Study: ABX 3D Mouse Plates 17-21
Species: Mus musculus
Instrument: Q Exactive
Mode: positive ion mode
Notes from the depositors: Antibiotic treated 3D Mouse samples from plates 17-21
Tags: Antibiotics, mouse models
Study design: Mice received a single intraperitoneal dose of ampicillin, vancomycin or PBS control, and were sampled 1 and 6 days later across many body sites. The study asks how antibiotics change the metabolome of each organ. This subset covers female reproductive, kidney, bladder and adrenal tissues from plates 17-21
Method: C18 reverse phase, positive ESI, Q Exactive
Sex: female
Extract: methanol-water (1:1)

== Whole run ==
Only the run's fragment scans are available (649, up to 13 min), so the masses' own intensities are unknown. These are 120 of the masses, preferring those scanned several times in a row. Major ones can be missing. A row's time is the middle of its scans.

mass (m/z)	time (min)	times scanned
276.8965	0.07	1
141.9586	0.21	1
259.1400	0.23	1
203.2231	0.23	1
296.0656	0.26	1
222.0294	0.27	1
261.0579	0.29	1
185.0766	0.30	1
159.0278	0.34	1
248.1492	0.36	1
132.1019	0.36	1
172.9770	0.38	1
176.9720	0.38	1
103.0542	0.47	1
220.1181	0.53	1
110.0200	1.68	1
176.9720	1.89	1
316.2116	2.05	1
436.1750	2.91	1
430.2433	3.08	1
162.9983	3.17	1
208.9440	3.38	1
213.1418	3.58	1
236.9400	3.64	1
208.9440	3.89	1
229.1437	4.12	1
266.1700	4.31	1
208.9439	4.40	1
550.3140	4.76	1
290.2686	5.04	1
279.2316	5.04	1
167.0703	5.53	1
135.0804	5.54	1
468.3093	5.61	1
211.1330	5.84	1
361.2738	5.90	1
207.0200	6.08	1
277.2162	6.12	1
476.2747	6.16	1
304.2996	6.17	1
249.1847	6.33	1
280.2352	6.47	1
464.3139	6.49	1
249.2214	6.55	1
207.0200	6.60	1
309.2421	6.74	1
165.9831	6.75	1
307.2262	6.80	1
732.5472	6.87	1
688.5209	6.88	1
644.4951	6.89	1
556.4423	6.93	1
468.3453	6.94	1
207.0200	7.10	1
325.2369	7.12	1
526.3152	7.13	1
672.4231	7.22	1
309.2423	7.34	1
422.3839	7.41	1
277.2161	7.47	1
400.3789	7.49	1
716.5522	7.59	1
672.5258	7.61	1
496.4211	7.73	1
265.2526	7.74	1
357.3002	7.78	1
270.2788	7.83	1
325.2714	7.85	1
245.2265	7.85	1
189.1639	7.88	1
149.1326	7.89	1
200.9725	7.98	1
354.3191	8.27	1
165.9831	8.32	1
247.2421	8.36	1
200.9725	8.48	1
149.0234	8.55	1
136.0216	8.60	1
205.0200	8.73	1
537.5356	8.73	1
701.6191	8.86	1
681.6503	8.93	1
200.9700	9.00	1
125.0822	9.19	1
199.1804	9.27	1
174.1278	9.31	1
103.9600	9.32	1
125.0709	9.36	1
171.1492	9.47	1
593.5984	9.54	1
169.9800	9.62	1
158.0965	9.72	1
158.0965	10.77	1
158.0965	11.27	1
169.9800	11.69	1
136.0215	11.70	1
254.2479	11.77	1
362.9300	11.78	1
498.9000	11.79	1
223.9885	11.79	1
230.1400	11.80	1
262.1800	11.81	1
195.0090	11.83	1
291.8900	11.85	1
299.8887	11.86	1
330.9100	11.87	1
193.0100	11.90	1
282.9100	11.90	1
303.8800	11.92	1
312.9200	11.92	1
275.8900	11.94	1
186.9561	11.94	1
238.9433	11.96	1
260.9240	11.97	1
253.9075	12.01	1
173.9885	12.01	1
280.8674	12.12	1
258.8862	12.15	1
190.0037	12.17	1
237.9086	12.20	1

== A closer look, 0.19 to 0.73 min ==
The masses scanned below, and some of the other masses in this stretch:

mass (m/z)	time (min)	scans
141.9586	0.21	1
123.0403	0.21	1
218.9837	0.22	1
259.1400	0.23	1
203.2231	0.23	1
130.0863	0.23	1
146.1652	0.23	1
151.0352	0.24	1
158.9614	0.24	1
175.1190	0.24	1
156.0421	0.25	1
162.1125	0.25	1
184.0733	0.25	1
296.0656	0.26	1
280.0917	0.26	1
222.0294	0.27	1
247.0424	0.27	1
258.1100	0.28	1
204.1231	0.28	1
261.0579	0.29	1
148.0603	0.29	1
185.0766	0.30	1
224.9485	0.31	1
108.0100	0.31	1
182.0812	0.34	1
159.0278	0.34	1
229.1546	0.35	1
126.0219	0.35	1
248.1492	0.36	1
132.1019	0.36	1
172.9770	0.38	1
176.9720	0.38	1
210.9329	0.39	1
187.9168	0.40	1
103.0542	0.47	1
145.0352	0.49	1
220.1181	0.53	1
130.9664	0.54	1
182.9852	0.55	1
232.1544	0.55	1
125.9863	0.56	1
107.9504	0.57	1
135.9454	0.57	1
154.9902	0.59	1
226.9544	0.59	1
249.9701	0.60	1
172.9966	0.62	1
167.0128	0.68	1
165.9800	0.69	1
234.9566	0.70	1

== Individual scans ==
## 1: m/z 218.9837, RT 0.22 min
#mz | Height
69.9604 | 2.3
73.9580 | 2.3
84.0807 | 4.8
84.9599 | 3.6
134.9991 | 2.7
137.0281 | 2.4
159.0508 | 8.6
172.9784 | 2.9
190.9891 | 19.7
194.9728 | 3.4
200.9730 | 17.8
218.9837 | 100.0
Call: Best ion formula, uncertain: C7H4N2NaO3S+. This scan alone may not settle the call.
Fragment ions:
134.9991 C4H4N2NaS+ (loss of C3O3)
190.9891 C6H4N2NaO2S+ (loss of CO)
218.9837 precursor

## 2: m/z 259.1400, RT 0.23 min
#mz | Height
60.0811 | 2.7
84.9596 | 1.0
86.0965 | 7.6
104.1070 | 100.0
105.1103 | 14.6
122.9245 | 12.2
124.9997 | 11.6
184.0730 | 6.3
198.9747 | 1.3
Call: Best ion formula, uncertain: C10H19N4O4+. Another ion of the same compound would help confirm this.
Fragment ions:
86.0965 C5H12N+ (loss of C5H7N3O4)
104.1070 C5H14NO+ (loss of C5H5N3O3)

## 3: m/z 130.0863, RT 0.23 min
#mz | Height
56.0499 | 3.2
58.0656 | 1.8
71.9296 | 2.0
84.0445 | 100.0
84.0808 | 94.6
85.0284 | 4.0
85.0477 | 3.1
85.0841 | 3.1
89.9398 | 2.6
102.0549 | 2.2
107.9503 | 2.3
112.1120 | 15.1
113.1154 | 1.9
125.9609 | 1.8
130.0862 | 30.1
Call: Tentatively Pipecolic acid, O=C(O)C1CCCCN1 (C6H11NO2, [M+H]+). Likely class: Carboxylic acids and derivatives.
Possible structures for C6H11NO2 [M+H]+ (probability):
Pipecolic acid, O=C(O)C1CCCCN1, p=69%
none of these, p=31%
Fragment ions:
84.0445 C4H6NO+ (loss of C2H6O)
84.0808 C5H10N+ (loss of CH2O2)
85.0284 C4H5O2+ (loss of C2H7N)
130.0862 precursor

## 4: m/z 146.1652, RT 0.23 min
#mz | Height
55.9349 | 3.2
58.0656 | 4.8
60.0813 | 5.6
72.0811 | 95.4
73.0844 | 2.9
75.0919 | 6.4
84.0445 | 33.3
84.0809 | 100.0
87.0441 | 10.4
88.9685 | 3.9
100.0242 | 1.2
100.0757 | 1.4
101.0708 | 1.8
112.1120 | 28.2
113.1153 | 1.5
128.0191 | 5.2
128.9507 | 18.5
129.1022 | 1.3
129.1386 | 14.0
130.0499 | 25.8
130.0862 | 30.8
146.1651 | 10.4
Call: Composition C7H20N3+; not identified further. Some main peaks are unassigned, so the spectrum may be mixed.

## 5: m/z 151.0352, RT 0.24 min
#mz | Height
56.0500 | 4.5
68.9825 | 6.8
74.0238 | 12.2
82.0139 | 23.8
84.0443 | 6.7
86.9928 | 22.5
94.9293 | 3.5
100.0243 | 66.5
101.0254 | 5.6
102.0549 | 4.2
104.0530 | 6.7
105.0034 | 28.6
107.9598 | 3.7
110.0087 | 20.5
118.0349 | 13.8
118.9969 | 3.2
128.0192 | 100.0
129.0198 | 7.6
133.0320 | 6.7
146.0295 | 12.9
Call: Likely magnesium adduct ion: MgC5H7N2O2+.

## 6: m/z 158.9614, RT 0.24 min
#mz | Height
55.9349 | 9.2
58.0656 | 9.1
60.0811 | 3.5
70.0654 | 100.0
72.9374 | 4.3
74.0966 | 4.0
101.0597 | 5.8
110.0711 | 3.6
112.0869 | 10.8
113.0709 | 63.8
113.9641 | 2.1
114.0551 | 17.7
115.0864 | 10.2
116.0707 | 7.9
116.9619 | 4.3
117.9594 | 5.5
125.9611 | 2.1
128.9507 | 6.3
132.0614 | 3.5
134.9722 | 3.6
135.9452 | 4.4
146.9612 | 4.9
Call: Reads as salt cluster ion. This scan alone may not settle the call.

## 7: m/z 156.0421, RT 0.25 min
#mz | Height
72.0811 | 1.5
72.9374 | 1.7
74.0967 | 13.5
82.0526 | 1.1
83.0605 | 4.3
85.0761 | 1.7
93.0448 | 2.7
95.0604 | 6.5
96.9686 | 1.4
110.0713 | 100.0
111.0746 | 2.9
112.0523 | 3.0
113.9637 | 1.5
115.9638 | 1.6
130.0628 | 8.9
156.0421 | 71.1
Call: Reads as inorganic or metal-containing ion. This scan alone may not settle the call.

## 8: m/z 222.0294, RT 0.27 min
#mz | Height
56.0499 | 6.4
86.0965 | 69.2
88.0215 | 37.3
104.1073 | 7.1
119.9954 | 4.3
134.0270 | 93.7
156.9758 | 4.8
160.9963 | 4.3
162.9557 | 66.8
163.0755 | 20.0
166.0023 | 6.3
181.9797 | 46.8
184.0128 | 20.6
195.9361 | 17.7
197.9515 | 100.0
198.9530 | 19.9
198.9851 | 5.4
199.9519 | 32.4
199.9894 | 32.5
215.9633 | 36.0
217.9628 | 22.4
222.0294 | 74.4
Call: Composition C5H14KNO4P+; not identified further. Another ion of the same compound would help confirm this. Some main peaks are unassigned, so the spectrum may be mixed.

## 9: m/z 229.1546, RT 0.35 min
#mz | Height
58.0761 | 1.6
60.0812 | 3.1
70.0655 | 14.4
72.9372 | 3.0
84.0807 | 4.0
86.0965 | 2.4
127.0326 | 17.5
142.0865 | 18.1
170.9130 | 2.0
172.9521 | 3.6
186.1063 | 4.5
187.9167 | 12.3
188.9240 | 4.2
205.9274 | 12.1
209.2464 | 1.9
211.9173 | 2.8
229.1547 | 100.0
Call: Best ion formula, uncertain: C11H21N2O3+. This scan alone may not settle the call.

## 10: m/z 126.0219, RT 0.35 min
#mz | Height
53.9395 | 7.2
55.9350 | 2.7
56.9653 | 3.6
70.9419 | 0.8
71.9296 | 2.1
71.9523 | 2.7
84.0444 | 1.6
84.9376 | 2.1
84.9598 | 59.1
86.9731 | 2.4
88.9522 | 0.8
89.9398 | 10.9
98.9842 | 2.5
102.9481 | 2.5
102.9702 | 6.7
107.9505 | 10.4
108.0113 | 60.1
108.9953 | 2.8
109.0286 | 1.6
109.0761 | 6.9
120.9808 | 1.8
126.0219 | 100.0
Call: [M+H]+ of C2H7NO3S: Taurine, NCCS(=O)(=O)O.

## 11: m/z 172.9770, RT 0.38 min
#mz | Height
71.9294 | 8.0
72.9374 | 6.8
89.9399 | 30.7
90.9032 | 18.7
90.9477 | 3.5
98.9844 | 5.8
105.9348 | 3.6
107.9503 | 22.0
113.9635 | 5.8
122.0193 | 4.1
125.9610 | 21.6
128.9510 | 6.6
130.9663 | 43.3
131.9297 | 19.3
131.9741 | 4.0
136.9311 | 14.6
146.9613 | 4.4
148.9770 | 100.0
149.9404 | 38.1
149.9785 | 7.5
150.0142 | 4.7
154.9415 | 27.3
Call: Reads as inorganic or metal-containing ion.

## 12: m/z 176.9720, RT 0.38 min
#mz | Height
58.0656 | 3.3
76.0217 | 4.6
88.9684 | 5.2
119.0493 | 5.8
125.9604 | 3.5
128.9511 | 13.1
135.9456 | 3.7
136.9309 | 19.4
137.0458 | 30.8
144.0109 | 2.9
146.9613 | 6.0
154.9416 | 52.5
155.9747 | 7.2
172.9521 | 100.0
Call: Reads as inorganic or metal-containing ion.

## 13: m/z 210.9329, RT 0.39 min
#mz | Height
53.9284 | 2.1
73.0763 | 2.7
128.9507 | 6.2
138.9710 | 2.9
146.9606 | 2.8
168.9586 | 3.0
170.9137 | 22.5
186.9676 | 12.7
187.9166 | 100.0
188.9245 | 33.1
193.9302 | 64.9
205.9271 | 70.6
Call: Reads as inorganic or metal-containing ion.

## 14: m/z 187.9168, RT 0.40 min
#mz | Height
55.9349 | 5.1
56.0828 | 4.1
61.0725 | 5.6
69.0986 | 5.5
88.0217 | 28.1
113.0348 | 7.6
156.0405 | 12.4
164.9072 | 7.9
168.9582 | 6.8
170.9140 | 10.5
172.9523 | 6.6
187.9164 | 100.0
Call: Reads as inorganic or metal-containing ion. This scan alone may not settle the call.

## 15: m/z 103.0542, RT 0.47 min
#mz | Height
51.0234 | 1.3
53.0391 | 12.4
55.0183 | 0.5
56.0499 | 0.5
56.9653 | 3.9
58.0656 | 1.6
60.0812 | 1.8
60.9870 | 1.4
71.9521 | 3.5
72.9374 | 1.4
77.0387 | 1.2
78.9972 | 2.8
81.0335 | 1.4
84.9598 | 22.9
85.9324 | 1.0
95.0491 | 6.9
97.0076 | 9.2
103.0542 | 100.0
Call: Composition C8H7+; not identified further. Another ion of the same compound would help confirm this.

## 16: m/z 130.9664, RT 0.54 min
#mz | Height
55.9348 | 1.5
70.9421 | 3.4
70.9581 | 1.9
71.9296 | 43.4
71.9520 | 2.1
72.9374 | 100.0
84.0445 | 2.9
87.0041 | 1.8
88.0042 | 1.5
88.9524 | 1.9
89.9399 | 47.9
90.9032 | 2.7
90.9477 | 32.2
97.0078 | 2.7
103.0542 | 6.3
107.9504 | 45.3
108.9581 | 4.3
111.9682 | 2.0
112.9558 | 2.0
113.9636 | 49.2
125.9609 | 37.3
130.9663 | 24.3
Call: Reads as inorganic or metal-containing ion.

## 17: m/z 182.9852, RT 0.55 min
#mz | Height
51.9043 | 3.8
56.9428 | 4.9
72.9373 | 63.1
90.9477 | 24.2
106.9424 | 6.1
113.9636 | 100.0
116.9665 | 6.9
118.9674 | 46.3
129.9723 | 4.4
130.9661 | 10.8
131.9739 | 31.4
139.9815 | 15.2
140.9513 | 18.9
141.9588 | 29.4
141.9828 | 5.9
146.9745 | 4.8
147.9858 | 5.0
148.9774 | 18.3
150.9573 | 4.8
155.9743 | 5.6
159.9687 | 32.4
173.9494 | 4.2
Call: Reads as inorganic or metal-containing ion.

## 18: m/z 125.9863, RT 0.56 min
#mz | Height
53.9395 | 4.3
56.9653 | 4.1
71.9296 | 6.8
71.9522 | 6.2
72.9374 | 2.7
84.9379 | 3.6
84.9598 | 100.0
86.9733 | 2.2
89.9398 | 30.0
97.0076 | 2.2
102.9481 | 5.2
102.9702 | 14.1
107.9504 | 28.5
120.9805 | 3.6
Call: Reads as inorganic or metal-containing ion.

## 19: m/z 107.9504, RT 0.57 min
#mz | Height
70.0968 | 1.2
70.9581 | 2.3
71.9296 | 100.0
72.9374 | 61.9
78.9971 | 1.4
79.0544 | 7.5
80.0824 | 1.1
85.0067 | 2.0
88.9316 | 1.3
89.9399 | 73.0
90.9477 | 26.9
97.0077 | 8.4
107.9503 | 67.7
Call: Reads as inorganic or metal-containing ion.

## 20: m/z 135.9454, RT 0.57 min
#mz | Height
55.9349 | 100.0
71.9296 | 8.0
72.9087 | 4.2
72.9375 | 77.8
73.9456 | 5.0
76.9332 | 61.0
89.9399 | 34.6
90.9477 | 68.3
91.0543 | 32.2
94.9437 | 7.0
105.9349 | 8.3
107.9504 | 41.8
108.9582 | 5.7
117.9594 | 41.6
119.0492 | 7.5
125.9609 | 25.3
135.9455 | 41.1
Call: Reads as inorganic or metal-containing ion.

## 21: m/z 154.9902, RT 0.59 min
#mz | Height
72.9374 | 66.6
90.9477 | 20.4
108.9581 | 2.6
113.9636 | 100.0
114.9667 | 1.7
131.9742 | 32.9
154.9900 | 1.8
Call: Reads as inorganic or metal-containing ion.

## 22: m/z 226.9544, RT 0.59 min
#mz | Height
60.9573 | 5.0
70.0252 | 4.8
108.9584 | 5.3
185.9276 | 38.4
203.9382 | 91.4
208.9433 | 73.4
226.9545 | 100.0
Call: Reads as salt cluster ion.

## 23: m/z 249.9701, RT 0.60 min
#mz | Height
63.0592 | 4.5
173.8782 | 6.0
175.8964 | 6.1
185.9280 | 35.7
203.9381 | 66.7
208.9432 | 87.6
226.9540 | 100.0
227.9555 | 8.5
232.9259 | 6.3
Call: Reads as inorganic or metal-containing ion.

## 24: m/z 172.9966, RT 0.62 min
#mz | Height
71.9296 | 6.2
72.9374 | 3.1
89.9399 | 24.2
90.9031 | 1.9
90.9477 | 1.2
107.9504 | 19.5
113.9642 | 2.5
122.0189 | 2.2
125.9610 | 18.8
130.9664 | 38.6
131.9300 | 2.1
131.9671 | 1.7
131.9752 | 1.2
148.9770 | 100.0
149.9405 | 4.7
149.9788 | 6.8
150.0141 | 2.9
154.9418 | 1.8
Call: Reads as inorganic or metal-containing ion.

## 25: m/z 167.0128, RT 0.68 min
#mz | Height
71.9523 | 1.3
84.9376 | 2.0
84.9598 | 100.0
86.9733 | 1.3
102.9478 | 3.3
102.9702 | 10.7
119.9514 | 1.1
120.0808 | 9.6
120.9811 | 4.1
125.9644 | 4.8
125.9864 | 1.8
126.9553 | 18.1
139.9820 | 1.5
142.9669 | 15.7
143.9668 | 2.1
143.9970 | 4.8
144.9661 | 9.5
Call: Reads as inorganic or metal-containing ion.

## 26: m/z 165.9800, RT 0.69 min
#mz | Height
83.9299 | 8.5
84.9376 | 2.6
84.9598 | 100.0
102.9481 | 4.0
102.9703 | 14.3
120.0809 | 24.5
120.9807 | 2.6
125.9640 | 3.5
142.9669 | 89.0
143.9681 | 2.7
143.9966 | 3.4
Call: Reads as inorganic or metal-containing ion.

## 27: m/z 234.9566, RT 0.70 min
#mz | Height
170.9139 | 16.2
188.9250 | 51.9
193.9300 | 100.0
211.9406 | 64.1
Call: Reads as inorganic or metal-containing ion.

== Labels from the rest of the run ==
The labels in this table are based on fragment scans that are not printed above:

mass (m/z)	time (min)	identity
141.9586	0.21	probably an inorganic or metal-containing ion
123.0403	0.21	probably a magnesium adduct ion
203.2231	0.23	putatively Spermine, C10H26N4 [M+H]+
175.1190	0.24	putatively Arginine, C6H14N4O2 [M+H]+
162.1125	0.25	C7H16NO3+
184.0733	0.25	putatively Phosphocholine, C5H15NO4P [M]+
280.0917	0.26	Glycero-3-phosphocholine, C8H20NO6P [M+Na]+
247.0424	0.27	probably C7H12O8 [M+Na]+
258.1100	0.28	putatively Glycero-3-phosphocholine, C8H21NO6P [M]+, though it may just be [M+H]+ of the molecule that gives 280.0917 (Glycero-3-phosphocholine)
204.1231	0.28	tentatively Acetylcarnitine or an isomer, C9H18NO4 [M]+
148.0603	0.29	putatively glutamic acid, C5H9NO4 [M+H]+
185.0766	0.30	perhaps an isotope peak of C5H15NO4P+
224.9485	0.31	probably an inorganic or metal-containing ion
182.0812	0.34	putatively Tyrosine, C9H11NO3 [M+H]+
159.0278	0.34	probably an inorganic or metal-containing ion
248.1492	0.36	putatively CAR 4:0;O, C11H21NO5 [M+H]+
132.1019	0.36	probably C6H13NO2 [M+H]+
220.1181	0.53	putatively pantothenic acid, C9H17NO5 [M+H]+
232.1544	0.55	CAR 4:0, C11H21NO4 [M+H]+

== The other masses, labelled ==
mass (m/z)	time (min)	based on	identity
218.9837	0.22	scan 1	tentatively C7H4N2NaO3S+
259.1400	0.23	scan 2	tentatively C10H19N4O4+
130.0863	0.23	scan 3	tentatively Pipecolic acid, C6H11NO2 [M+H]+
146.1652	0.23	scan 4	probably C7H20N3+ (the spectrum may be mixed)
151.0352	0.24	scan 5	probably a magnesium adduct ion
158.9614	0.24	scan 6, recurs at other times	probably a salt cluster ion (perhaps background, or a peak's tail)
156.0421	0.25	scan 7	probably an inorganic or metal-containing ion
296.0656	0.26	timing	probably [M+K]+ of the molecule that gives 280.0917 (Glycero-3-phosphocholine)
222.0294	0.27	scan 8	probably C5H14KNO4P+ (the spectrum may be mixed)
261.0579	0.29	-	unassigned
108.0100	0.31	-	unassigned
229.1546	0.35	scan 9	tentatively C11H21N2O3+
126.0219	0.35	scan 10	likely Taurine, C2H7NO3S [M+H]+
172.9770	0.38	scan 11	probably an inorganic or metal-containing ion
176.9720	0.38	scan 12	probably an inorganic or metal-containing ion
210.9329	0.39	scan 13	probably an inorganic or metal-containing ion
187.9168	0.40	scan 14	probably an inorganic or metal-containing ion
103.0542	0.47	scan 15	probably C8H7+
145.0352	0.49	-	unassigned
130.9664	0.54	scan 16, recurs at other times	probably an inorganic or metal-containing ion (perhaps background, or a peak's tail)
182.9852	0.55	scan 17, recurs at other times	probably an inorganic or metal-containing ion (perhaps background, or a peak's tail)
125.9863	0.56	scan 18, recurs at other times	probably an inorganic or metal-containing ion (perhaps background, or a peak's tail)
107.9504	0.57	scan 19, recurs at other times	probably an inorganic or metal-containing ion (perhaps background, or a peak's tail)
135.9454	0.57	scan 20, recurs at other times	probably an inorganic or metal-containing ion (perhaps background, or a peak's tail)
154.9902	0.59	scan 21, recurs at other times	probably an inorganic or metal-containing ion (perhaps background, or a peak's tail)
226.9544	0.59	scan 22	probably a salt cluster ion
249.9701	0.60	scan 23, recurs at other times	probably an inorganic or metal-containing ion (perhaps background, or a peak's tail)
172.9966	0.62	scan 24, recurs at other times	probably an inorganic or metal-containing ion (perhaps background, or a peak's tail)
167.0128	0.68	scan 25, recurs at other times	probably an inorganic or metal-containing ion (perhaps background, or a peak's tail)
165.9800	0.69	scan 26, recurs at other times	probably an inorganic or metal-containing ion (perhaps background, or a peak's tail)
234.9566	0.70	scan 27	probably an inorganic or metal-containing ion

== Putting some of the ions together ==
- At 0.26 min, 2 masses probably come from one molecule, Glycero-3-phosphocholine (C8H20NO6P): 280.0917 [M+Na]+ and 296.0656 [M+K]+.